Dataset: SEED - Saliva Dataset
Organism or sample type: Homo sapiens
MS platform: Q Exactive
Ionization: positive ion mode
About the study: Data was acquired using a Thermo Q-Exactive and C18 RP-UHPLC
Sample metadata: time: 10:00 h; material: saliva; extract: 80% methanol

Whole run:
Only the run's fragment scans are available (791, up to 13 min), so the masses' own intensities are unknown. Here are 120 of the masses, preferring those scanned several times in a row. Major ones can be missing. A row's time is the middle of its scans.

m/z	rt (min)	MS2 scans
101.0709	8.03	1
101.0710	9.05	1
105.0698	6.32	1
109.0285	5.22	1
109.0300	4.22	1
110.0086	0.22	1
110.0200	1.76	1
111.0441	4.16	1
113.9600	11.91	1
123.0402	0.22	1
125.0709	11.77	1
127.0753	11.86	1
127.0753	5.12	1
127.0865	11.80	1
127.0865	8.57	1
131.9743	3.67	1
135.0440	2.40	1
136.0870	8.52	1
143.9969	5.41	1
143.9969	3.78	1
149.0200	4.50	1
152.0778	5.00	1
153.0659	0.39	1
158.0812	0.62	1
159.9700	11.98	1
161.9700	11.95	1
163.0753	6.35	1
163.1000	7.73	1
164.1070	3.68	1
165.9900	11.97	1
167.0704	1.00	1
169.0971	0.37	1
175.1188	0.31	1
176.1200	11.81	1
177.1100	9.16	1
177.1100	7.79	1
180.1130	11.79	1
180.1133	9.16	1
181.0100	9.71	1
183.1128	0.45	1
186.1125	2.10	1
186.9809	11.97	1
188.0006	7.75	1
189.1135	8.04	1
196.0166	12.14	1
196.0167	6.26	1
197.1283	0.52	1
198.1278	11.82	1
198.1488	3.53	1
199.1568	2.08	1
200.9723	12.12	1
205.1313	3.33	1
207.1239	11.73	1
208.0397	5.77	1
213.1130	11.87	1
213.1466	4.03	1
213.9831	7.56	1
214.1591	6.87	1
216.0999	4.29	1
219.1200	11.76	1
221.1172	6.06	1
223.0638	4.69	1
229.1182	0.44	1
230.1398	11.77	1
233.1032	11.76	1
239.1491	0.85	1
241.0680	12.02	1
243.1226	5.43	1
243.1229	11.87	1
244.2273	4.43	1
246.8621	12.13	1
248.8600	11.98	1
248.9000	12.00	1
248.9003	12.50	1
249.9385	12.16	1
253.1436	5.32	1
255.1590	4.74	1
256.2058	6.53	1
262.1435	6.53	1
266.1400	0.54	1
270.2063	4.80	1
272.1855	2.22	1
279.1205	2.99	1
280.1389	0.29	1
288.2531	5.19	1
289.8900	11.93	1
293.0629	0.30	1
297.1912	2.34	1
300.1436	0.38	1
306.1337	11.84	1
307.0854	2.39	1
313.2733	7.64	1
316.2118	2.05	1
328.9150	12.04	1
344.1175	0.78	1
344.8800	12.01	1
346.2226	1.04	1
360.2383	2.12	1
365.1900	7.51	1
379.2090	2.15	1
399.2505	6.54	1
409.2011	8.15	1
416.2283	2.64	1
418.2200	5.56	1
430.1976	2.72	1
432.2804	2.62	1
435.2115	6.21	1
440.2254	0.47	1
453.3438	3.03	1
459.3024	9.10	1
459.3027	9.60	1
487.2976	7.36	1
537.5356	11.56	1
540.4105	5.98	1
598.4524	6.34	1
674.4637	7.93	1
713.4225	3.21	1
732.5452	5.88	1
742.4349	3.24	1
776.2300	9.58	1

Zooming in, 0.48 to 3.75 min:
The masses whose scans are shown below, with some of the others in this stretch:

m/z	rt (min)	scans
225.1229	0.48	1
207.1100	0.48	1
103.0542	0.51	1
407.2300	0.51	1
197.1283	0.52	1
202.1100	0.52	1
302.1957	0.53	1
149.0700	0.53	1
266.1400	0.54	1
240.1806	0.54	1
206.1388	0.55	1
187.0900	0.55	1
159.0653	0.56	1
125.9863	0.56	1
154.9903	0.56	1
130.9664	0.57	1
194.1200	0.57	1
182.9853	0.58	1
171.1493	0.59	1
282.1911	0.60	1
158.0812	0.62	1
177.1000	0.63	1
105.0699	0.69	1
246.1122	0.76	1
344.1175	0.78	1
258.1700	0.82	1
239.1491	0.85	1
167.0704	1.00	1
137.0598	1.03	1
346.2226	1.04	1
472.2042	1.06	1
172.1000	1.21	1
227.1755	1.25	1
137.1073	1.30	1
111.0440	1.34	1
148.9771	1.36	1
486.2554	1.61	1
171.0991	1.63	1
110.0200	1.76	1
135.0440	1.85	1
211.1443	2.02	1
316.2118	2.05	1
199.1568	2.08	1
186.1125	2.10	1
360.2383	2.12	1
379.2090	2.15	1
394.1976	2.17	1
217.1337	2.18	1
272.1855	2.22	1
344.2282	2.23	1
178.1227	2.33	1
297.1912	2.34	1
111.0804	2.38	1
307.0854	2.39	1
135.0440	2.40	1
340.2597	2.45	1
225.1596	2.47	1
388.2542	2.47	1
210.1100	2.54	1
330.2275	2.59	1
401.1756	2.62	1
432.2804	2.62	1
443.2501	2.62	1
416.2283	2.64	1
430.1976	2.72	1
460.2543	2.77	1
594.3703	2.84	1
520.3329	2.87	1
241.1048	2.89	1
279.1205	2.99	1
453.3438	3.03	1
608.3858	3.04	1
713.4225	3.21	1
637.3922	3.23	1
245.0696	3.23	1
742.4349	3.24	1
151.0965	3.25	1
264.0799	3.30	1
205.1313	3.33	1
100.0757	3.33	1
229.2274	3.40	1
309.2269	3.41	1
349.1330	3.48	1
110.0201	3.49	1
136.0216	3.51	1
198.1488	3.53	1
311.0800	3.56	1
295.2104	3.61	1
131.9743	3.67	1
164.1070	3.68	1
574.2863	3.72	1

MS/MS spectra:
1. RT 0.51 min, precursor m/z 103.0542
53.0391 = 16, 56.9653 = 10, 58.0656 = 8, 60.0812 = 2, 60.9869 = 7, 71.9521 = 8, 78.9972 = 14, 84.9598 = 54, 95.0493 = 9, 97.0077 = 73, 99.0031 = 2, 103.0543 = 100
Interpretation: Composition C8H7+; not identified further. This scan alone may not settle the call. Much of the strong signal is not assigned to this ion.

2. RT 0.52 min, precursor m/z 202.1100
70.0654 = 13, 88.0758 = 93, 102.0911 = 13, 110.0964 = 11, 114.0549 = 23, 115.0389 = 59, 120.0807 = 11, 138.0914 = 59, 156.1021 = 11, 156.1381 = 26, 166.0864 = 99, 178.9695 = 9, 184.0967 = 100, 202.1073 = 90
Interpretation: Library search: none. No formula scored well. By mass alone: 110.0964 C7H12N+, 70.0654 C4H8N+.

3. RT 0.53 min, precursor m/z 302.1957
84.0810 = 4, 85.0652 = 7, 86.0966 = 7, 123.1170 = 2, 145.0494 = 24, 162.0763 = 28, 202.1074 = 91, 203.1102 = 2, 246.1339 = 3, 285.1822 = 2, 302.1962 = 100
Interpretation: [M+H]+ of C15H27NO5, probably CC1(C)CC(O)CC(C)(C)N1CCOC(=O)CCC(=O)O. Estimated probability 0.73.
Chance of each structure for C15H27NO5 [M+H]+:
  0.73 CC1(C)CC(O)CC(C)(C)N1CCOC(=O)CCC(=O)O
  0.27 none of these
Peaks:
  m/z 84.0810 C5H10N+ tetrahydropyridinium (piperidine type)
  m/z 85.0652 C5H9O+
  m/z 86.0966 C5H12N+
  m/z 145.0494 C6H9O4+ from *CCOC(=O)CCC(=O)O
  m/z 162.0763 C6H12NO4+
  m/z 202.1074 C9H16NO4+
  m/z 302.1962 C15H28NO5+ precursor

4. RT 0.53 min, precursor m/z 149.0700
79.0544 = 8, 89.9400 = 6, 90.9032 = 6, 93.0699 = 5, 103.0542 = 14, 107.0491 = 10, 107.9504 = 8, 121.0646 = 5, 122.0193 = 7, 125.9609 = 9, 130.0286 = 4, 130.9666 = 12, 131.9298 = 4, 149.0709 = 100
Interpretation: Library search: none. No formula scored well. By mass alone: 121.0646 C8H9O+, 107.0491 C7H7O+, 103.0542 C8H7+, 93.0699 C7H9+, 79.0544 C6H7+.

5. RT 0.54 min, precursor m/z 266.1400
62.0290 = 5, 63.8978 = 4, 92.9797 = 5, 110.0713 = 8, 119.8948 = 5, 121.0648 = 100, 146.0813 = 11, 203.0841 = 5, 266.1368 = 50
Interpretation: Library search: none. No formula scored well. By mass alone: 146.0813 C6H12NO3+, 121.0648 C8H9O+, 110.0713 C5H8N3+.

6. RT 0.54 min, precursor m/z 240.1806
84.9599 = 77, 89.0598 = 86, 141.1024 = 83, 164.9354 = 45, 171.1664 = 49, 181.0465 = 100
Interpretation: Composition C10H26NO5+; not identified further. This scan alone may not settle the call. Much of the strong signal is not assigned to this ion.

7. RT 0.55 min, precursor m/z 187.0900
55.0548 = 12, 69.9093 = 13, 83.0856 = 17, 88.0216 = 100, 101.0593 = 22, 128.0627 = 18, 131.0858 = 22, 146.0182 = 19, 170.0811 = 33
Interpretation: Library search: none. No formula scored well. By mass alone: 83.0856 C6H11+, 55.0548 C4H7+.

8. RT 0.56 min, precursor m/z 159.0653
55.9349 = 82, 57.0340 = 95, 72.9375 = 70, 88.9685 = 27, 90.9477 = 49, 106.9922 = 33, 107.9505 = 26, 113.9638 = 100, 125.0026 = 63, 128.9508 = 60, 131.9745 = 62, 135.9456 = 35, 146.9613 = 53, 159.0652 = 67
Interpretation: Ion formula probably C7H11O4+. This scan alone may not settle the call. Much of the strong signal is not assigned to this ion.

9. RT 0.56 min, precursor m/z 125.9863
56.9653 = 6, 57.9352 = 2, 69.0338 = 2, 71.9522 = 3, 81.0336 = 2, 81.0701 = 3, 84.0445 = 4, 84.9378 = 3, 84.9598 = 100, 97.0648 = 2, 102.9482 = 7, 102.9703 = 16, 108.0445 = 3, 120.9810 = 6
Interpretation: Likely calcium adduct ion: CaC3H4NO2+. Estimated probability 0.65.

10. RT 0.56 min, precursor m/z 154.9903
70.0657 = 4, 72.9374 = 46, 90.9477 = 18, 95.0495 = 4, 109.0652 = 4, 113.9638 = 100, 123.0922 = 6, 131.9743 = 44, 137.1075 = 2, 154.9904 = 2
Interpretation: Likely inorganic or metal-containing ion. Estimated probability 0.80.

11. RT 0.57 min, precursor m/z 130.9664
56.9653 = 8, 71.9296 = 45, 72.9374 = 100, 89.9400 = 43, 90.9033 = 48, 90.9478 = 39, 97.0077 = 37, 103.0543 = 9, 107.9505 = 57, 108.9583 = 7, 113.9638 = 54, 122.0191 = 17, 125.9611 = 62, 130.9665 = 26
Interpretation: Likely inorganic or metal-containing ion. Estimated probability 0.80.

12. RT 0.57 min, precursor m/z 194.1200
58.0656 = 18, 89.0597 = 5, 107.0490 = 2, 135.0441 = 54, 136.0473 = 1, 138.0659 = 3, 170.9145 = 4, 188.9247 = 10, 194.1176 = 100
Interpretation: C11H16NO2+; most likely C11H15NO2 as [M+H]+. No structure assigned. Estimated probability 0.89.
Chance of each structure for C11H15NO2 [M+H]+:
  0.29 Butyl 4-aminobenzoate, CCCCOC(=O)c1ccc(N)cc1
  0.07 pentyl pyridine-4-carboxylate, CCCCCOC(=O)c1ccncc1
  0.64 none of these
Peaks:
  m/z 58.0656 C3H8N+
  m/z 135.0441 C8H7O2+ (loss of C3H9N)
  m/z 194.1176 C11H16NO2+ precursor

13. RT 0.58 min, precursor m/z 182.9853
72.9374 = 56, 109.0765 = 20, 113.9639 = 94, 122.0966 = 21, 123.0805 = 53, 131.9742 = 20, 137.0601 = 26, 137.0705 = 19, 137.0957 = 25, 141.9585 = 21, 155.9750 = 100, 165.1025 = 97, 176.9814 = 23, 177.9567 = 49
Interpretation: Likely inorganic or metal-containing ion. This scan alone may not settle the call. Estimated probability 0.78.

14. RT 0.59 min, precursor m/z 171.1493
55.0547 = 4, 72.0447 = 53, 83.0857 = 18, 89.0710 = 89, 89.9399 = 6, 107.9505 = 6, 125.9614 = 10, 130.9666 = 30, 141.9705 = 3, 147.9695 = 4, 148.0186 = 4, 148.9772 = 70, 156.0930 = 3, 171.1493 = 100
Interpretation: [M+H]+ of C9H18N2O; best candidate, uncertain: 3-Cyclohexyl-1,1-dimethylurea, CN(C)C(=O)NC1CCCCC1. Estimated probability 0.59.
Chance of each structure for C9H18N2O [M+H]+:
  0.59 3-Cyclohexyl-1,1-dimethylurea, CN(C)C(=O)NC1CCCCC1
  0.41 none of these
Peaks:
  m/z 55.0547 C4H7+
  m/z 72.0447 C3H6NO+ (loss of C6H13N)
  m/z 83.0857 C6H11+ (loss of C3H8N2O)
  m/z 89.0710 C3H9N2O+ (loss of C6H10)
  m/z 171.1493 C9H19N2O+ precursor

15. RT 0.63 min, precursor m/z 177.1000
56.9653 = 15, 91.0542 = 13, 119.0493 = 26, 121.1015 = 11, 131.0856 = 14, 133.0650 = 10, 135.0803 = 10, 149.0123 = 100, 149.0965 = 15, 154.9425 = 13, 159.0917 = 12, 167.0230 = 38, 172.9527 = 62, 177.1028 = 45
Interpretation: Composition C8H14N2NaO+; not identified further. This ion alone may not settle the call. Much of the strong signal is not assigned to this ion.

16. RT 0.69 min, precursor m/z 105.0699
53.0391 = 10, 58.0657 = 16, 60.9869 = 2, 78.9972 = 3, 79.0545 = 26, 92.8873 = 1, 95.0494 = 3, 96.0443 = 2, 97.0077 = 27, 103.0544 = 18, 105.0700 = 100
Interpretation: Composition C8H9+; not identified further.

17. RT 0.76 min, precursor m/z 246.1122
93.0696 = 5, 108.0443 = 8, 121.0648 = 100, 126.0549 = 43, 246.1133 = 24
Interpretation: Ion formula probably C14H16NO3+. Estimated probability 0.83.
Peaks:
  m/z 93.0696 C7H9+
  m/z 108.0443 C6H6NO+
  m/z 121.0648 C8H9O+
  m/z 126.0549 C6H8NO2+
  m/z 246.1133 C14H16NO3+ precursor

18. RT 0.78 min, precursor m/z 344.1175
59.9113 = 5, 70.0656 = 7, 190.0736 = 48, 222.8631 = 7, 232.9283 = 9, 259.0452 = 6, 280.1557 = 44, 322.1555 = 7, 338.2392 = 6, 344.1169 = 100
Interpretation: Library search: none. No formula scored well. By mass alone: 70.0656 C4H8N+.

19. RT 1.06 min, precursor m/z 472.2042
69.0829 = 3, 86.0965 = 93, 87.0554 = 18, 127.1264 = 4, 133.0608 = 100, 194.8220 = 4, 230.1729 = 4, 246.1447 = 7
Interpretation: Ion formula probably C19H30N5O9+. Estimated probability 0.61.
Chance of each structure for C19H29N5O9 [M+H]+:
  0.15 CC(C)CC(NC(=O)C(CC(=O)O)NC(=O)C1CCC(=O)N1)C(=O)NC(CC(N)=O)C(=O)O (in silico)
  0.85 none of these
Peaks:
  m/z 86.0965 C5H12N+
  m/z 87.0554 C3H7N2O+
  m/z 133.0608 C4H9N2O3+
  m/z 246.1447 C10H20N3O4+

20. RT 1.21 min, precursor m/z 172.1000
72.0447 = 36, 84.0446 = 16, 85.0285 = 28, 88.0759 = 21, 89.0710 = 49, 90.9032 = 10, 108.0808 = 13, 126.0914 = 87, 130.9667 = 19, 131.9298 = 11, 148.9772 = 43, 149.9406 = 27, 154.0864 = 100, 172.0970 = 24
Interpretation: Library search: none. No formula scored well.

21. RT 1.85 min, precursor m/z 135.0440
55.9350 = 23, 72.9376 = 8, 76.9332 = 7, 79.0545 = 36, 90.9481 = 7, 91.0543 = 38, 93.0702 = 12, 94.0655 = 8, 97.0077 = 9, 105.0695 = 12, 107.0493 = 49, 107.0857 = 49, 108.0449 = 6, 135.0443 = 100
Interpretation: Composition C8H7O2+; not identified further.

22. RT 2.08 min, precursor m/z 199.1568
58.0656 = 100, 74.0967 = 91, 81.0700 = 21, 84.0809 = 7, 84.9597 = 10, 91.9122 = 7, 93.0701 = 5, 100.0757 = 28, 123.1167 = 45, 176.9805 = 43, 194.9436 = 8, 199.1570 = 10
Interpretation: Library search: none. No formula scored well. By mass alone: 123.1167 C9H15+, 100.0757 C5H10NO+, 84.0809 C5H10N+, 74.0967 C4H12N+, 58.0656 C3H8N+.

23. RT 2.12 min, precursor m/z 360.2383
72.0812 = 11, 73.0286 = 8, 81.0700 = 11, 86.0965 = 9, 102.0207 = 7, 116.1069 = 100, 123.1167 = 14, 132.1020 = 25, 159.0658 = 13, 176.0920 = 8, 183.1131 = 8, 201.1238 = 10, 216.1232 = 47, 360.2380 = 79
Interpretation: Ion formula probably C18H34NO6+. Estimated probability 0.56.
Peaks:
  m/z 72.0812 C4H10N+
  m/z 73.0286 C3H5O2+
  m/z 81.0700 C6H9+
  m/z 86.0965 C5H12N+
  m/z 116.1069 C6H14NO+
  m/z 123.1167 C9H15+
  m/z 132.1020 C6H14NO2+
  m/z 159.0658 C7H11O4+
  m/z 176.0920 C7H14NO4+
  m/z 216.1232 C10H18NO4+
  m/z 360.2380 C18H34NO6+ precursor

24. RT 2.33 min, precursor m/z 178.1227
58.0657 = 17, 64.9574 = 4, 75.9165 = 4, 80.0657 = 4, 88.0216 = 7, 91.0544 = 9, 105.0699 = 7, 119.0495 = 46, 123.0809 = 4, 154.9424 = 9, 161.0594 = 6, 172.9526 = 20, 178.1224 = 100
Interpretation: Ion formula probably C11H16NO+. Estimated probability 0.89.
Chance of each structure for C11H16NO [M]+:
  0.10 trimethyl(phenacyl)azanium, C[N+](C)(C)CC(=O)c1ccccc1
  0.08 (2-formylphenyl)methyl-trimethylazanium, C[N+](C)(C)Cc1ccccc1C=O
  0.08 [(E)-2-(4-hydroxyphenyl)ethenyl]-trimethylazanium, C[N+](C)(C)C=Cc1ccc(O)cc1
  0.04 trimethyl-(4-methylbenzoyl)azanium, Cc1ccc(C(=O)[N+](C)(C)C)cc1
  0.70 none of these
Peaks:
  m/z 58.0657 C3H8N+
  m/z 91.0544 C7H7+ (loss of C4H9NO)
  m/z 105.0699 C8H9+ (loss of C3H7NO)
  m/z 119.0495 C8H7O+ (loss of C3H9N)
  m/z 123.0809 C8H11O+ (loss of C3H5N)
  m/z 178.1224 C11H16NO+ precursor

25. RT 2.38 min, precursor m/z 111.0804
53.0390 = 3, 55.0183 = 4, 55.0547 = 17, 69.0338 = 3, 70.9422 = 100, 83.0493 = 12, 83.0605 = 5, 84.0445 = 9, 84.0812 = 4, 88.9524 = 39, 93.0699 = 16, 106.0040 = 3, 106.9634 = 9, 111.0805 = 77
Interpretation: Ion formula probably C7H11O+.

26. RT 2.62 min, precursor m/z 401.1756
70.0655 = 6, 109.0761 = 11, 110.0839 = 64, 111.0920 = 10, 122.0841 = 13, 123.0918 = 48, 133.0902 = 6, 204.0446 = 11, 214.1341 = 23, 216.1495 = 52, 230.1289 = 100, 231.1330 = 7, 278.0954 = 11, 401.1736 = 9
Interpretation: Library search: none. No formula scored well. By mass alone: 123.0918 C7H11N2+, 111.0920 C6H11N2+, 109.0761 C6H9N2+, 70.0655 C4H8N+.

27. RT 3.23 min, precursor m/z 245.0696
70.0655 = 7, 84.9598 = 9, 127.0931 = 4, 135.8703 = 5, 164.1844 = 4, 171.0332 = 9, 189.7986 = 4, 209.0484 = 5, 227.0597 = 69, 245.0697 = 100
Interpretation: Likely metal adduct ion. Estimated probability 0.92.

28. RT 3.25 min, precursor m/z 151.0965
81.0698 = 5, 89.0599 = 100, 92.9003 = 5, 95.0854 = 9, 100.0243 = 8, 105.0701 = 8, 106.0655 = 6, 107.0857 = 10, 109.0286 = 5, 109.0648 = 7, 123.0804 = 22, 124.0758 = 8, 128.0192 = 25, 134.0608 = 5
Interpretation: [M+H]+ of C6H14O4, probably Triethylene glycol, OCCOCCOCCO. Estimated probability 0.76. Likely class: Organooxygen compounds. This scan alone may not settle the call.
Chance of each structure for C6H14O4 [M+H]+:
  0.76 Triethylene glycol, OCCOCCOCCO
  0.24 none of these
Peaks:
  m/z 89.0599 C4H9O2+ from *CCOCCO

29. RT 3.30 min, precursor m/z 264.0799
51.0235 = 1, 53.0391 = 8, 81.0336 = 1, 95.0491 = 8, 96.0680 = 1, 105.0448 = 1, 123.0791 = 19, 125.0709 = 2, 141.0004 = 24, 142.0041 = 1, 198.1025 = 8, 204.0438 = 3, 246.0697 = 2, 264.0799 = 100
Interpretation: [M+H]+ of C12H13N3O2S, probably N-(4,6-dimethylpyrimidin-2-yl)benzenesulfonamide, Cc1cc(C)nc(NS(=O)(=O)c2ccccc2)n1. Estimated probability 0.76. Likely class: Benzene and substituted derivatives.
Chance of each structure for C12H13N3O2S [M+H]+:
  0.76 N-(4,6-dimethylpyrimidin-2-yl)benzenesulfonamide, Cc1cc(C)nc(NS(=O)(=O)c2ccccc2)n1
  0.24 none of these
Peaks:
  m/z 53.0391 C4H5+
  m/z 81.0336 C5H5O+
  m/z 95.0491 C6H7O+
  m/z 105.0448 C6H5N2+
  m/z 123.0791 C6H9N3+•
  m/z 125.0709 C6H9N2O+
  m/z 141.0004 C6H5O2S+ from *S(=O)(=O)c1ccccc1
  m/z 198.1025 C12H12N3+ (loss of H2O2S)
  m/z 246.0697 C12H12N3OS+ (loss of H2O)
  m/z 264.0799 C12H14N3O2S+ precursor

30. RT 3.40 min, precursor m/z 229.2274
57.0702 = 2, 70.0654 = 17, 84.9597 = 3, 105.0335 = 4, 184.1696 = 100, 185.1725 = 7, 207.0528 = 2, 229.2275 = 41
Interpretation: [M+H]+ of C13H28N2O, probably N-[3-(dimethylamino)propyl]octanamide, CCCCCCCC(=O)NCCCN(C)C. Estimated probability 0.76. Likely class: Fatty Acyls.
Chance of each structure for C13H28N2O [M+H]+:
  0.76 N-[3-(dimethylamino)propyl]octanamide, CCCCCCCC(=O)NCCCN(C)C
  0.24 none of these
Peaks:
  m/z 70.0654 C4H8N+
  m/z 184.1696 C11H22NO+ (loss of C2H7N)
  m/z 229.2275 C13H29N2O+ precursor

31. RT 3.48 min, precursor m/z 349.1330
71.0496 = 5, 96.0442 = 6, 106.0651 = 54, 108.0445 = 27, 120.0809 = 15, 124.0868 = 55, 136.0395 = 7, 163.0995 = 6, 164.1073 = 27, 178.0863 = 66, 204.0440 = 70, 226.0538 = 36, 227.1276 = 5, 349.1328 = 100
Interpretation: Tentatively Cc1cc(C)nc(NS(=O)(=O)c2ccc(NC(=O)C(C)C)cc2)n1 or a related isomer (C16H20N4O3S, [M+H]+). Estimated probability 0.51. Likely class: Benzene and substituted derivatives.
Peaks:
  m/z 71.0496 C4H7O+
  m/z 96.0442 C5H6NO+
  m/z 106.0651 C7H8N+
  m/z 108.0445 C6H6NO+
  m/z 120.0809 C8H10N+
  m/z 124.0868 C6H10N3+
  m/z 136.0395 C7H6NO2+
  m/z 164.1073 C10H14NO+
  m/z 178.0863 C10H12NO2+
  m/z 226.0538 C10H12NO3S+
  m/z 349.1328 C16H21N4O3S+ precursor

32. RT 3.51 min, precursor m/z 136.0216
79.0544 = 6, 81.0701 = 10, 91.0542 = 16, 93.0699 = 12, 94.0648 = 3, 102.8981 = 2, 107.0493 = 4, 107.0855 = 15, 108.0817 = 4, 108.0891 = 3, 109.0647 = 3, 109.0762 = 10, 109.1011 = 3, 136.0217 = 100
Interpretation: Ion formula probably C7H6NS+. The call may need more than this one scan.

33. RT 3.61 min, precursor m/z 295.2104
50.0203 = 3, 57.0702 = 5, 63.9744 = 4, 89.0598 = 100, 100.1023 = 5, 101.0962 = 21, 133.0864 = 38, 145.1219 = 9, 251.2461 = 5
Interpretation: [M+H]+ of C14H30O6; best candidate, uncertain: 2-[2-[2-[2-(2-butoxyethoxy)ethoxy]ethoxy]ethoxy]ethanol, CCCCOCCOCCOCCOCCOCCO. Estimated probability 0.68. Likely class: Organooxygen compounds.
Chance of each structure for C14H30O6 [M+H]+:
  0.68 2-[2-[2-[2-(2-butoxyethoxy)ethoxy]ethoxy]ethoxy]ethanol, CCCCOCCOCCOCCOCCOCCO
  0.32 none of these
Peaks:
  m/z 57.0702 C4H9+
  m/z 89.0598 C4H9O2+
  m/z 101.0962 C6H13O+
  m/z 133.0864 C6H13O3+
  m/z 145.1219 C8H17O2+

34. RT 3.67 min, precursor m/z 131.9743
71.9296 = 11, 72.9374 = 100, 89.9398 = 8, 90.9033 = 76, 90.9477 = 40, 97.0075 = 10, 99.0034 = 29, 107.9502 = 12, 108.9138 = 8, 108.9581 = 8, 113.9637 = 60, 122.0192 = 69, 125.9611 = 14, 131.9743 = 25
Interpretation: Likely inorganic or metal-containing ion. Estimated probability 0.80.

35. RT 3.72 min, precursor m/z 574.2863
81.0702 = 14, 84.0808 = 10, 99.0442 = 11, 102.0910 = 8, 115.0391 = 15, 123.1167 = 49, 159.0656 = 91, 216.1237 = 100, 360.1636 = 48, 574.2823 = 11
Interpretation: Ion formula probably C27H44NO12+. Estimated probability 0.78.
Peaks:
  m/z 81.0702 C6H9+
  m/z 84.0808 C5H10N+
  m/z 99.0442 C5H7O2+
  m/z 102.0910 C5H12NO+
  m/z 115.0391 C5H7O3+
  m/z 123.1167 C9H15+
  m/z 159.0656 C7H11O4+
  m/z 216.1237 C10H18NO4+
  m/z 574.2823 C27H44NO12+ precursor

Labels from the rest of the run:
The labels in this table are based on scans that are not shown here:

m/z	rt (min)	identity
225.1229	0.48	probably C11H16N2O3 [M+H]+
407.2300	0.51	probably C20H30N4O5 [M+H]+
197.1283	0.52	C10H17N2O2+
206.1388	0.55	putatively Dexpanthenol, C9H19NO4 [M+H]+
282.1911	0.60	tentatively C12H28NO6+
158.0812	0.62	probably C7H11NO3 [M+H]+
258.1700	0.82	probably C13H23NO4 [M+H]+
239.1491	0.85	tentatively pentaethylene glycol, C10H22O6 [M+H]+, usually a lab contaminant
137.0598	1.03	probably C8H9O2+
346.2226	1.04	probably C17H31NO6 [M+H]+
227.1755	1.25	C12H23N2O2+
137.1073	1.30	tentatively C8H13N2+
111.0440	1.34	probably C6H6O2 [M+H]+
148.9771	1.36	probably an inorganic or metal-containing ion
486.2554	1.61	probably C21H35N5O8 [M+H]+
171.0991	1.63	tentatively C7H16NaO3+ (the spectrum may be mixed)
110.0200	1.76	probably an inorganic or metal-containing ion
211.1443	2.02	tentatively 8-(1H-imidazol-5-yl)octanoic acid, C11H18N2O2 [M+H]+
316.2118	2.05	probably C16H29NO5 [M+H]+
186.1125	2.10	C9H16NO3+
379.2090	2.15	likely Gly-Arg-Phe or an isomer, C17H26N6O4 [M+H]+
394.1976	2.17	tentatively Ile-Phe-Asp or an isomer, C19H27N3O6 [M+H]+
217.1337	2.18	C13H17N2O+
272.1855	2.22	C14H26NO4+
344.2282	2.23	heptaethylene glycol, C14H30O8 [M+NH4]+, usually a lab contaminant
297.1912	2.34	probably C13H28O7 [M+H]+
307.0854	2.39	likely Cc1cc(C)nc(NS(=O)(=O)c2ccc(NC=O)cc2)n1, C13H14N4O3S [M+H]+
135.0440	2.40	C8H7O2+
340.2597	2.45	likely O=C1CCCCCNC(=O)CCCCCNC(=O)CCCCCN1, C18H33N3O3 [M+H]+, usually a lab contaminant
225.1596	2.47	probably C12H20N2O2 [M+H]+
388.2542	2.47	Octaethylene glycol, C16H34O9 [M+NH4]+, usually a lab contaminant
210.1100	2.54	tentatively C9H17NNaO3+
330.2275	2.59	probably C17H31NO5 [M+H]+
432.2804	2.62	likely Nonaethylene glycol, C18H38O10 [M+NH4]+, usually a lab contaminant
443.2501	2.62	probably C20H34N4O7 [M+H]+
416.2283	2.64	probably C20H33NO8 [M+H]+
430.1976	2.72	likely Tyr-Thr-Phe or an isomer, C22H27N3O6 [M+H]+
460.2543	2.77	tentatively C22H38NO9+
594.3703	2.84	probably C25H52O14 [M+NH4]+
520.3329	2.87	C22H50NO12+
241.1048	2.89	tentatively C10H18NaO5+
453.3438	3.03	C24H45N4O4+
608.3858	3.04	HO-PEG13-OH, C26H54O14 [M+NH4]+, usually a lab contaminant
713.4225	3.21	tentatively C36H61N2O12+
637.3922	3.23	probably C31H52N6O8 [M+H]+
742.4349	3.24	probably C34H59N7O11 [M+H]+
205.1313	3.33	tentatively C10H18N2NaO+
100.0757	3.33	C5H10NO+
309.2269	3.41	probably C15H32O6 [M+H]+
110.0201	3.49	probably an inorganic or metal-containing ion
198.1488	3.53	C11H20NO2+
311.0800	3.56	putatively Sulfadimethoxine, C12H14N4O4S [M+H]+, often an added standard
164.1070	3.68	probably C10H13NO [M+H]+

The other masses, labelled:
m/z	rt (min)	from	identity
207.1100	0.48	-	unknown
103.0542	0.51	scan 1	probably C8H7+ (the spectrum may be mixed)
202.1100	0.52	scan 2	unknown
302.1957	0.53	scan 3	likely CC1(C)CC(O)CC(C)(C)N1CCOC(=O)CCC(=O)O, C15H27NO5 [M+H]+, usually a lab contaminant
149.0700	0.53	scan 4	unknown
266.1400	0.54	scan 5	unknown
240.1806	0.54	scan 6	probably C10H26NO5+ (the spectrum may be mixed)
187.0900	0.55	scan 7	unknown
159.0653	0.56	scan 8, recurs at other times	tentatively C7H11O4+ (the spectrum may be mixed) (perhaps background, or a peak's tail)
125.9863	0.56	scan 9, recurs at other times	probably a calcium adduct ion (perhaps background, or a peak's tail)
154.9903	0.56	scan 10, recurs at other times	probably an inorganic or metal-containing ion (perhaps background, or a peak's tail)
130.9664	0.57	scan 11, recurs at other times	probably an inorganic or metal-containing ion (perhaps background, or a peak's tail)
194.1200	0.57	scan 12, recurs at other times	probably C11H15NO2 [M+H]+ (perhaps background, or a peak's tail)
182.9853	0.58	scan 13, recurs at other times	probably an inorganic or metal-containing ion (perhaps background, or a peak's tail)
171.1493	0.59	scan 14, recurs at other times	tentatively 3-Cyclohexyl-1,1-dimethylurea, C9H18N2O [M+H]+ (perhaps background, or a peak's tail)
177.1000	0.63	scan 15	probably C8H14N2NaO+ (the spectrum may be mixed)
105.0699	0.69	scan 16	probably C8H9+
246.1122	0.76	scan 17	tentatively C14H16NO3+
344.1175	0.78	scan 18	unknown
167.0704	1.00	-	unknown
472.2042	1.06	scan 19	tentatively C19H30N5O9+
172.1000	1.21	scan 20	unknown
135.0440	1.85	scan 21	probably C8H7O2+
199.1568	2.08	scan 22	unknown
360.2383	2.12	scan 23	tentatively C18H34NO6+
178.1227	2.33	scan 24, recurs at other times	tentatively C11H16NO+ (perhaps background, or a peak's tail)
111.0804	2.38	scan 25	tentatively C7H11O+
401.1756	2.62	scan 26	unknown
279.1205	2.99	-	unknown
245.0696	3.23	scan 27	probably a metal adduct ion
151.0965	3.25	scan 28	likely Triethylene glycol, C6H14O4 [M+H]+, usually a lab contaminant
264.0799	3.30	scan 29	likely N-(4,6-dimethylpyrimidin-2-yl)benzenesulfonamide, C12H13N3O2S [M+H]+, often an added standard
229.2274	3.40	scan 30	likely N-[3-(dimethylamino)propyl]octanamide, C13H28N2O [M+H]+, usually a lab contaminant
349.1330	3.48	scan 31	tentatively Cc1cc(C)nc(NS(=O)(=O)c2ccc(NC(=O)C(C)C)cc2)n1 or an isomer, C16H20N4O3S [M+H]+
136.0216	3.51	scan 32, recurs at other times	tentatively C7H6NS+ (perhaps background, or a peak's tail)
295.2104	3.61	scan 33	tentatively 2-[2-[2-[2-(2-butoxyethoxy)ethoxy]ethoxy]ethoxy]ethanol, C14H30O6 [M+H]+, usually a lab contaminant
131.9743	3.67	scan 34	probably an inorganic or metal-containing ion
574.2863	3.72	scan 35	tentatively C27H44NO12+